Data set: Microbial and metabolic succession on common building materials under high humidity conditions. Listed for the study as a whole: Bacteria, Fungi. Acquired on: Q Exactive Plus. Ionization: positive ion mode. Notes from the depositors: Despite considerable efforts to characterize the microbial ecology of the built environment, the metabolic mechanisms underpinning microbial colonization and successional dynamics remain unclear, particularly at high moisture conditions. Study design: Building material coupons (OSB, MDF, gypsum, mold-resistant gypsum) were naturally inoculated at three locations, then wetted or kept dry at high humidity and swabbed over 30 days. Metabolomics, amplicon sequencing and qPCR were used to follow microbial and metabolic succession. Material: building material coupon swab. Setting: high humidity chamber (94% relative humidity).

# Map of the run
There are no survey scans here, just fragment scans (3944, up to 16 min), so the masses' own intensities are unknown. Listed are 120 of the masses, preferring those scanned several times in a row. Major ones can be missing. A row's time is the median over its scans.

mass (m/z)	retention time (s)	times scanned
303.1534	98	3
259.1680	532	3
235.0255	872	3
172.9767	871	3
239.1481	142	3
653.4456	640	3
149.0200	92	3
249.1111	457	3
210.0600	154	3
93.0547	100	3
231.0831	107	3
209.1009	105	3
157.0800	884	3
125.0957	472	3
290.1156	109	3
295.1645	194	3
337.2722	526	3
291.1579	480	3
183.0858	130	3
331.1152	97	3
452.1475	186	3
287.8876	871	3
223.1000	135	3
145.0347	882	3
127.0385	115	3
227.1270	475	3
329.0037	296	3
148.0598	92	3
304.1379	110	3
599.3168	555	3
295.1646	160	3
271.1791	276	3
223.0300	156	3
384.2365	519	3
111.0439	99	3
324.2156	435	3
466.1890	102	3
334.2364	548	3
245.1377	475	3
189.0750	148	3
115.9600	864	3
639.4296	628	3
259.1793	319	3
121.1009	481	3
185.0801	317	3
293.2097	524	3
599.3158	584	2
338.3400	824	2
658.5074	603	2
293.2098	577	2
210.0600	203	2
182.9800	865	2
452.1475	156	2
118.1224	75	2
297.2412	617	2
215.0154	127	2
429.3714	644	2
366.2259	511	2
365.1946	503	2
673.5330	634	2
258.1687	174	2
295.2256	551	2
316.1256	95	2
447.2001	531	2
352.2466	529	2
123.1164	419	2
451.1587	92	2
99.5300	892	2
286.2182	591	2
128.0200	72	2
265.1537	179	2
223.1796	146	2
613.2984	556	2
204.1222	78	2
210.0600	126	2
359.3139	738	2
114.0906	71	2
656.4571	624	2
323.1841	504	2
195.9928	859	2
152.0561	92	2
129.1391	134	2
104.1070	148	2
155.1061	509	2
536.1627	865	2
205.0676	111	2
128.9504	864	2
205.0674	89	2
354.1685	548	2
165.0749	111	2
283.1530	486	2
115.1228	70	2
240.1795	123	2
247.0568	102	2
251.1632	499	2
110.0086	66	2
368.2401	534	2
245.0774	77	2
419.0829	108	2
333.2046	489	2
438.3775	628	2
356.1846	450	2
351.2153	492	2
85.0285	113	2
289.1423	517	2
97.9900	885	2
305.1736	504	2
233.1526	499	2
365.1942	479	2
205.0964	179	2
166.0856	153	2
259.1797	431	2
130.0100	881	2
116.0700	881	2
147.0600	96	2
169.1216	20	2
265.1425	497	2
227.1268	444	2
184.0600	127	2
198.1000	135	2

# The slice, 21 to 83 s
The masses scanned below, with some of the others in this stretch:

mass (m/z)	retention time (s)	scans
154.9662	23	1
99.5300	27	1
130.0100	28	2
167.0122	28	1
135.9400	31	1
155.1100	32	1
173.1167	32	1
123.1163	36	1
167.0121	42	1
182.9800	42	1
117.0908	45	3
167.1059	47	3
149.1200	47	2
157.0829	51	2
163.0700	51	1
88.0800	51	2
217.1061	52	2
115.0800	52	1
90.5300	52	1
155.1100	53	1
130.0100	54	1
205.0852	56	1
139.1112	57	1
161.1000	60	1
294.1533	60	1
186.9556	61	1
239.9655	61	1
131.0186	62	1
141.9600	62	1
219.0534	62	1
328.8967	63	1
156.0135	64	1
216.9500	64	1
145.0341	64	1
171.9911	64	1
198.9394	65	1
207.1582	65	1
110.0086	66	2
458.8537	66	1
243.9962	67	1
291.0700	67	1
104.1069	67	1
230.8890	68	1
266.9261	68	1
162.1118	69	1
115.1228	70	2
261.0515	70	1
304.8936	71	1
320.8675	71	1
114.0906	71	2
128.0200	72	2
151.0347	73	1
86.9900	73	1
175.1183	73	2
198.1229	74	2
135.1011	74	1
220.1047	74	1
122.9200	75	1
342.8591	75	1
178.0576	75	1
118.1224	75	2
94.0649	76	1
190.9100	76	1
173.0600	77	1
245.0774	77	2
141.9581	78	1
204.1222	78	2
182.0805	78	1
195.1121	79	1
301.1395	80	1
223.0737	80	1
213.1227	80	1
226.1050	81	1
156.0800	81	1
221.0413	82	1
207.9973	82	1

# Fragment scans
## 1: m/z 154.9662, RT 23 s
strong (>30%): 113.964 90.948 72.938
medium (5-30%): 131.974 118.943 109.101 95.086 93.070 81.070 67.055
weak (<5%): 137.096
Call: Likely iron adduct ion: FeC4H5NO2+. Estimated probability 0.92.

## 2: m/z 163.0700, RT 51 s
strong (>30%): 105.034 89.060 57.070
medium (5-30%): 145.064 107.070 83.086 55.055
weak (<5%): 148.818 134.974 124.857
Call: Fragments with one fitting formula: 107.070 C4H11O3+, 89.060 C4H9O2+.

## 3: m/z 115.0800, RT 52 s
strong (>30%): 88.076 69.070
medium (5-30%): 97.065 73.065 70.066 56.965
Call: Unassigned.

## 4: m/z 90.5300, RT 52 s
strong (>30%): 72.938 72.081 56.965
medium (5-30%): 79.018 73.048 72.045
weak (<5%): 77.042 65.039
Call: Unassigned.

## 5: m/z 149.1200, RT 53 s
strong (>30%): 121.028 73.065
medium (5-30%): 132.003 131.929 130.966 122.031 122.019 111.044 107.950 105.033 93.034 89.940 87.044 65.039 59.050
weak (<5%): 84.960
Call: Unassigned.

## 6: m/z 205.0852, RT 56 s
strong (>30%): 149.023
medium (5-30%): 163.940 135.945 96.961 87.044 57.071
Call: Tentative composition C12H13O3+. A better scan would help confirm this. Estimated probability 0.76.
Assigned peaks:
149.023 C8H5O3+ loss of C4H8
87.044 C4H7O2+ loss of C8H6O
57.071 C4H9+ loss of C8H4O3
Chance of each structure for C12H14O4 [M+H-H2O]+:
Monobutyl phthalate, CCCCOC(=O)c1ccccc1C(=O)O, p=0.20
Diethyl phthalate, CCOC(=O)c1ccccc1C(=O)OCC, p=0.03
something else, p=0.77

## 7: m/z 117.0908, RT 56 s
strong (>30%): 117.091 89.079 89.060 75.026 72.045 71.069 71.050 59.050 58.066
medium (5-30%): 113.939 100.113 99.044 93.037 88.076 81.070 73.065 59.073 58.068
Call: Tentative composition C6H13O2+. Much of the strong signal is not assigned to this ion.

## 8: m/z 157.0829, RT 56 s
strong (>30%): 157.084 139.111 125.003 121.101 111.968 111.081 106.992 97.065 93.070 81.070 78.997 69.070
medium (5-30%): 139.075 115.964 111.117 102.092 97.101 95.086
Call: Tentative composition C6H14NaO3+. A better scan would help confirm this. Much of the strong signal is not assigned to this ion.

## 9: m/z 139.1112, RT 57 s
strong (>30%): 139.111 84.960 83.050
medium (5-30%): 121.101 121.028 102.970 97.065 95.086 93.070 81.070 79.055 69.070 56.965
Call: The ion is C9H15O+. Estimated probability 1.00.
Assigned peaks:
139.111 precursor
121.101 C9H13+ loss of H2O
97.065 C6H9O+ loss of C3H6
95.086 C7H11+ loss of C2H4O
93.070 C7H9+ loss of C2H6O
83.050 C5H7O+ loss of C4H8
81.070 C6H9+ loss of C3H6O
79.055 C6H7+ loss of C3H8O
69.070 C5H9+ loss of C4H6O
Chance of each structure for C9H14O [M+H]+:
Trans,cis-2,6-Nonadienal, CCC=CCCC=CC=O, p=0.08
7-methyloct-6-en-1-yn-3-ol, C#CC(O)CCC=C(C)C, p=0.05
CC(C)C1C=CC(=O)CC1, p=0.05
something else, p=0.82

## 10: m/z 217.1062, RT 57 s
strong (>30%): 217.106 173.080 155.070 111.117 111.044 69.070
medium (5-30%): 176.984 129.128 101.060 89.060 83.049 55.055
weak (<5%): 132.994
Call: C10H17O5+; most likely C10H16O5 as [M+H]+. No structure assigned. Estimated probability 0.88.
Assigned peaks:
217.106 precursor
173.080 C8H13O4+ loss of C2H4O
155.070 C8H11O3+ loss of C2H6O2
129.128 C8H17O+ loss of C2O4
111.117 C8H15+ loss of C2H2O5
111.044 C6H7O2+ loss of C4H10O3
101.060 C5H9O2+ loss of C5H8O3
89.060 C4H9O2+ loss of C6H8O3
83.049 C5H7O+ loss of C5H10O4
69.070 C5H9+ loss of C5H8O5
55.055 C4H7+ loss of C6H10O5

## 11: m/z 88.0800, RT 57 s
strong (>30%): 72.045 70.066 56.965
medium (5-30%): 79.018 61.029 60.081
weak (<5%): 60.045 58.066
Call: Not annotated.

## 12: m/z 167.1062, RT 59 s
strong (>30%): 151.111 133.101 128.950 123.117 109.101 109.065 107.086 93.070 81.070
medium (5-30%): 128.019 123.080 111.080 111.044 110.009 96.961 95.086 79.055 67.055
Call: C10H15O2+; most likely C10H14O2 as [M+H]+. No structure assigned. Estimated probability 0.75.
Assigned peaks:
123.117 C9H15+ loss of CO2
123.080 C8H11O+ loss of C2H4O
111.080 C7H11O+ loss of C3H4O
111.044 C6H7O2+ loss of C4H8
109.101 C8H13+ loss of C2H2O2
109.065 C7H9O+ loss of C3H6O
107.086 C8H11+ loss of C2H4O2
95.086 C7H11+ loss of C3H4O2
93.070 C7H9+ loss of C3H6O2
81.070 C6H9+ loss of C4H6O2
79.055 C6H7+ loss of C4H8O2
67.055 C5H7+ loss of C5H8O2
Chance of each structure for C10H14O2 [M+H]+:
Nepetalactone, CC1=COC(=O)C2C(C)CCC12, p=0.07
Wine lactone, CC1=CC2OC(=O)C(C)C2CC1, p=0.04
something else, p=0.89

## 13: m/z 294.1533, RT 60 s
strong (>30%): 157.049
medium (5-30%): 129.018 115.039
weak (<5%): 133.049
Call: Likely Triethyl citrate, CCOC(=O)CC(O)(CC(=O)OCC)C(=O)OCC (C12H20O7, [M+NH4]+). Estimated probability 0.87.
Assigned peaks:
157.049 C7H9O4+
133.049 C5H9O4+ loss of C7H15NO3
129.018 C5H5O4+
115.039 C5H7O3+ loss of C7H17NO4
Chance of each structure for C12H20O7 [M+NH4]+:
Triethyl citrate, CCOC(=O)CC(O)(CC(=O)OCC)C(=O)OCC, p=0.87
something else, p=0.13

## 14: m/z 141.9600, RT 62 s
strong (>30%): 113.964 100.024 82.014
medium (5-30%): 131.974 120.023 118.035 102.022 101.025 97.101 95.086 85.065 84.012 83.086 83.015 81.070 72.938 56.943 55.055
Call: Unassigned.

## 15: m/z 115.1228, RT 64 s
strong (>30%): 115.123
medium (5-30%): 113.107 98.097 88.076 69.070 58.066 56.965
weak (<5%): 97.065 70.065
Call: The ion is C6H15N2+. Estimated probability 1.00.
Assigned peaks:
115.123 precursor
98.097 C6H12N+ loss of NH3
70.065 C4H8N+ loss of C2H7N
69.070 C5H9+ loss of CH6N2
58.066 C3H8N+ loss of C3H7N

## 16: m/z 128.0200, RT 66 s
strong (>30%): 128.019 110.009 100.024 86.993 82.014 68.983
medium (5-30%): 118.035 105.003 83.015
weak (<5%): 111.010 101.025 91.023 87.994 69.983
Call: Likely magnesium adduct ion: MgC3H6NO3+. Estimated probability 0.56.

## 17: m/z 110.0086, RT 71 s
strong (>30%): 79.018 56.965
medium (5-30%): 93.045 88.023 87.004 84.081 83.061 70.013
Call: Not annotated.

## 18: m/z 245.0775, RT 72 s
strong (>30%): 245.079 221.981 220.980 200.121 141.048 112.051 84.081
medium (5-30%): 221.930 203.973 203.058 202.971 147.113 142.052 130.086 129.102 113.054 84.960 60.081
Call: Fragments with one fitting formula: 130.086 C6H12NO2+, 84.081 C5H10N+, 60.081 C3H10N+.

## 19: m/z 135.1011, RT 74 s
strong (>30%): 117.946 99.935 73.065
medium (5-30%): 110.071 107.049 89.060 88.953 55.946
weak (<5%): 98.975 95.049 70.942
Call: The ion is C6H15O3+. Much of the strong signal is not assigned to this ion.

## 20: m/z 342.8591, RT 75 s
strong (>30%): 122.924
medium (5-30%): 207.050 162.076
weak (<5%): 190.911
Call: Reads as inorganic or metal-containing ion. Estimated probability 0.80.

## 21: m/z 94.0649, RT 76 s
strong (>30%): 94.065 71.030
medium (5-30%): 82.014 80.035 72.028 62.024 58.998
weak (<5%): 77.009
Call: Tentative composition C6H8N+. The call may need more than this one scan. Much of the strong signal is not assigned to this ion.

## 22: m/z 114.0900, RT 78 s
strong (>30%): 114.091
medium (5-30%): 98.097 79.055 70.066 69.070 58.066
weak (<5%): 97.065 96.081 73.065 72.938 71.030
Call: C6H12NO+; most likely C6H11NO as [M+H]+. No structure assigned. Estimated probability 0.88.
Assigned peaks:
114.091 precursor
97.065 C6H9O+ loss of NH3
96.081 C6H10N+ loss of H2O
79.055 C6H7+ loss of H2O + NH3
73.065 C4H9O+ loss of C2H3N
70.066 C4H8N+ loss of C2H4O
69.070 C5H9+ loss of CH3NO
58.066 C3H8N+ loss of C3H4O

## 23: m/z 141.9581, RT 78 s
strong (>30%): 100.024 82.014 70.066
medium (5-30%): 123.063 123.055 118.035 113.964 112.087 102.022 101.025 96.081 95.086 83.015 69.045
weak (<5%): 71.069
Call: Neutral losses: CO to 113.964.

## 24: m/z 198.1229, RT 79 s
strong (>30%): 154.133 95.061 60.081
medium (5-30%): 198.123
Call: Likely Hercynine, C[N+](C)(C)C(Cc1cnc[nH]1)C(=O)[O-] (C9H15N3O2, [M+H]+). Estimated probability 0.70. Likely class: Carboxylic acids and derivatives.
Assigned peaks:
198.123 precursor
154.133 C8H16N3+ loss of CO2
95.061 C5H7N2+ loss of C4H9NO2
60.081 C3H10N+ protonated trimethylamine
Chance of each structure for C9H15N3O2 [M+H]+:
Hercynine, C[N+](C)(C)C(Cc1cnc[nH]1)C(=O)[O-], p=0.70
something else, p=0.30

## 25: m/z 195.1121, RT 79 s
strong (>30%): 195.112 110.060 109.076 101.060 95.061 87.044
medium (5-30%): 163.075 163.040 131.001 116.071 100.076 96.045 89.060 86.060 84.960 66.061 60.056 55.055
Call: C10H15N2O2+; most likely C10H14N2O2 as [M+H]+. No structure assigned. Estimated probability 0.74.
Assigned peaks:
195.112 precursor
116.071 C5H10NO2+ loss of C5H5N
110.060 C6H8NO+ loss of C4H7NO
109.076 C6H9N2+ loss of C4H6O2
101.060 C5H9O2+ loss of C5H6N2
100.076 C5H10NO+ loss of C5H5NO
95.061 C5H7N2+ loss of C5H8O2
87.044 C4H7O2+ loss of C6H8N2
86.060 C4H8NO+ loss of C6H7NO
55.055 C4H7+ loss of C6H8N2O2

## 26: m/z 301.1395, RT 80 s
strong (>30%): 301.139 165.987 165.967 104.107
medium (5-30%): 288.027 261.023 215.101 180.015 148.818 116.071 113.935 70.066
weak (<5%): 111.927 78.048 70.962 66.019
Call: Tentative composition C16H22NaO4+. A better scan would help confirm this. Much of the strong signal is not assigned to this ion.

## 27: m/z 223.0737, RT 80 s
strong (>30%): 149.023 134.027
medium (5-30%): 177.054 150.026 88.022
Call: The ion is C7H15N2O4S+. A better scan would help confirm this. Much of the strong signal is not assigned to this ion.

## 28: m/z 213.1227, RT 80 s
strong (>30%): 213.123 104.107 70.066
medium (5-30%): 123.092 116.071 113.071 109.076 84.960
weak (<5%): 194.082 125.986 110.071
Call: C10H17N2O3+; most likely C10H16N2O3 as [M+H]+. No structure assigned. A better scan would help confirm this. Estimated probability 0.92.
Assigned peaks:
213.123 precursor
123.092 C7H11N2+ loss of C3H6O3
116.071 C5H10NO2+ loss of C5H7NO
113.071 C5H9N2O+ loss of C5H8O2
109.076 C6H9N2+ loss of C4H8O3
104.107 C5H14NO+ loss of C5H3NO2
70.066 C4H8N+ loss of C6H9NO3
Chance of each structure for C10H16N2O3 [M+H]+:
Pro-Pro, O=C(O)C1CCCN1C(=O)C1CCCN1, p=0.35
something else, p=0.65

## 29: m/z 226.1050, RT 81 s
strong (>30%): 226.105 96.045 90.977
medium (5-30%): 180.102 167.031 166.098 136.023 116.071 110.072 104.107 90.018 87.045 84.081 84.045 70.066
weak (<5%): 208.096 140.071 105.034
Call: Tentative composition C9H17NNaO4+. Another ion of the same compound would help confirm this. Estimated probability 0.66.
Assigned peaks:
226.105 precursor
167.031 C6H8NaO4+ loss of C3H9N
140.071 C7H10NO2+
116.071 C5H10NO2+ loss of C4H7NaO2
105.034 C7H5O+
104.107 C5H14NO+ loss of C4H3NaO3
96.045 C5H6NO+
90.018 C2H4NO3+ loss of C7H13NaO
87.045 C4H7O2+ loss of C5H10NNaO2
84.081 C5H10N+ loss of C4H7NaO4
84.045 C4H6NO+ loss of C5H11NaO3
70.066 C4H8N+ loss of C5H9NaO4

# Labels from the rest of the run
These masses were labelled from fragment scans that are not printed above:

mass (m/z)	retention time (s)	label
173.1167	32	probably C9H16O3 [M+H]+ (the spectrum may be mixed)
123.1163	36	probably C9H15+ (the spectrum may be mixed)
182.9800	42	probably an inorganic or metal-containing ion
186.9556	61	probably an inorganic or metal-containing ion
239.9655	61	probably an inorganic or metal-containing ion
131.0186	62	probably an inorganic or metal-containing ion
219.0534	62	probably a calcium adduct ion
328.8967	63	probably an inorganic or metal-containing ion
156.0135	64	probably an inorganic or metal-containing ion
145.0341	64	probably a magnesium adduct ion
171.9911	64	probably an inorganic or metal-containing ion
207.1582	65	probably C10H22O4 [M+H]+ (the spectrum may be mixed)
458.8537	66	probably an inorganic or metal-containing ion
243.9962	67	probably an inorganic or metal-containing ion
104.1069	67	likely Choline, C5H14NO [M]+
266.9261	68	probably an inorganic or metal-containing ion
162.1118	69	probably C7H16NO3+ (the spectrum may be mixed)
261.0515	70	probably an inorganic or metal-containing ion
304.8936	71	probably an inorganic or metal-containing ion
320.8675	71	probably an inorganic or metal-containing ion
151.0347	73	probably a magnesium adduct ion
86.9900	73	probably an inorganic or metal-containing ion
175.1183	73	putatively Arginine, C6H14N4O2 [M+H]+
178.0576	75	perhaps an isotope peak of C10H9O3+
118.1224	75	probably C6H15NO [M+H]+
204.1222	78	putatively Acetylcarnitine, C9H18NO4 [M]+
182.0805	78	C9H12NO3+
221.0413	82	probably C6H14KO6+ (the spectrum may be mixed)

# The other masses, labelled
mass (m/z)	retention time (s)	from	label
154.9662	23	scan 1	probably an iron adduct ion
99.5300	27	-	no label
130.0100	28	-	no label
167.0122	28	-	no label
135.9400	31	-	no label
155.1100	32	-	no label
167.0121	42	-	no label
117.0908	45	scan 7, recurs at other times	tentatively C6H13O2+ (the spectrum may be mixed) (perhaps background, or a peak's tail)
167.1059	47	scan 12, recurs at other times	probably C10H14O2 [M+H]+ (perhaps background, or a peak's tail)
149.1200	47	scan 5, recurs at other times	no label (perhaps background, or a peak's tail)
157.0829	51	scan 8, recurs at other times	tentatively C6H14NaO3+ (the spectrum may be mixed) (perhaps background, or a peak's tail)
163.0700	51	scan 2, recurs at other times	no label (perhaps background, or a peak's tail)
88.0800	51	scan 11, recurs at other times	no label (perhaps background, or a peak's tail)
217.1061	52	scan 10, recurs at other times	probably C10H16O5 [M+H]+ (perhaps background, or a peak's tail)
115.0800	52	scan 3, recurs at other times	no label (perhaps background, or a peak's tail)
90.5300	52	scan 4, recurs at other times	no label (perhaps background, or a peak's tail)
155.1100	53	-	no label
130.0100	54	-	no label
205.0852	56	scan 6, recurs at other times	tentatively C12H13O3+ (perhaps background, or a peak's tail)
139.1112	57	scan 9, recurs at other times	C9H15O+ (perhaps background, or a peak's tail)
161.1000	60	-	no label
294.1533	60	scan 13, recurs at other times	likely Triethyl citrate, C12H20O7 [M+NH4]+, usually a lab contaminant (perhaps background, or a peak's tail)
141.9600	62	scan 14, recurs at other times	no label (perhaps background, or a peak's tail)
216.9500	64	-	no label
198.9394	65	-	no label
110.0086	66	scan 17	no label
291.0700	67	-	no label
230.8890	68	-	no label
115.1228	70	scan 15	C6H15N2+
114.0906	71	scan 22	probably C6H11NO [M+H]+
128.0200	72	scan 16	probably a magnesium adduct ion
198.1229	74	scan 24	likely Hercynine, C9H15N3O2 [M+H]+
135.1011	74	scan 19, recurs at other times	probably C6H15O3+ (the spectrum may be mixed) (perhaps background, or a peak's tail)
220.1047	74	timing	probably [M+Na]+ of the molecule that gives 198.1229 (likely Hercynine)
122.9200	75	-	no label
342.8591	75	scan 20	probably an inorganic or metal-containing ion
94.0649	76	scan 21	tentatively C6H8N+ (the spectrum may be mixed)
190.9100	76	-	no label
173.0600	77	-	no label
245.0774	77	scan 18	no label
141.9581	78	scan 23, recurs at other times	no label (perhaps background, or a peak's tail)
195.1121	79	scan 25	probably C10H14N2O2 [M+H]+
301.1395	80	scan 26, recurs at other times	tentatively C16H22NaO4+ (the spectrum may be mixed) (perhaps background, or a peak's tail)
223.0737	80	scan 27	probably C7H15N2O4S+ (the spectrum may be mixed)
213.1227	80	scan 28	probably C10H16N2O3 [M+H]+
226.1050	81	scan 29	tentatively C9H17NNaO4+
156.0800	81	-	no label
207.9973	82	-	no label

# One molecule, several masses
- At 74 s, 2 masses probably come from one molecule, likely Hercynine (C9H15N3O2): 198.1229 [M+H]+ and 220.1047 [M+Na]+.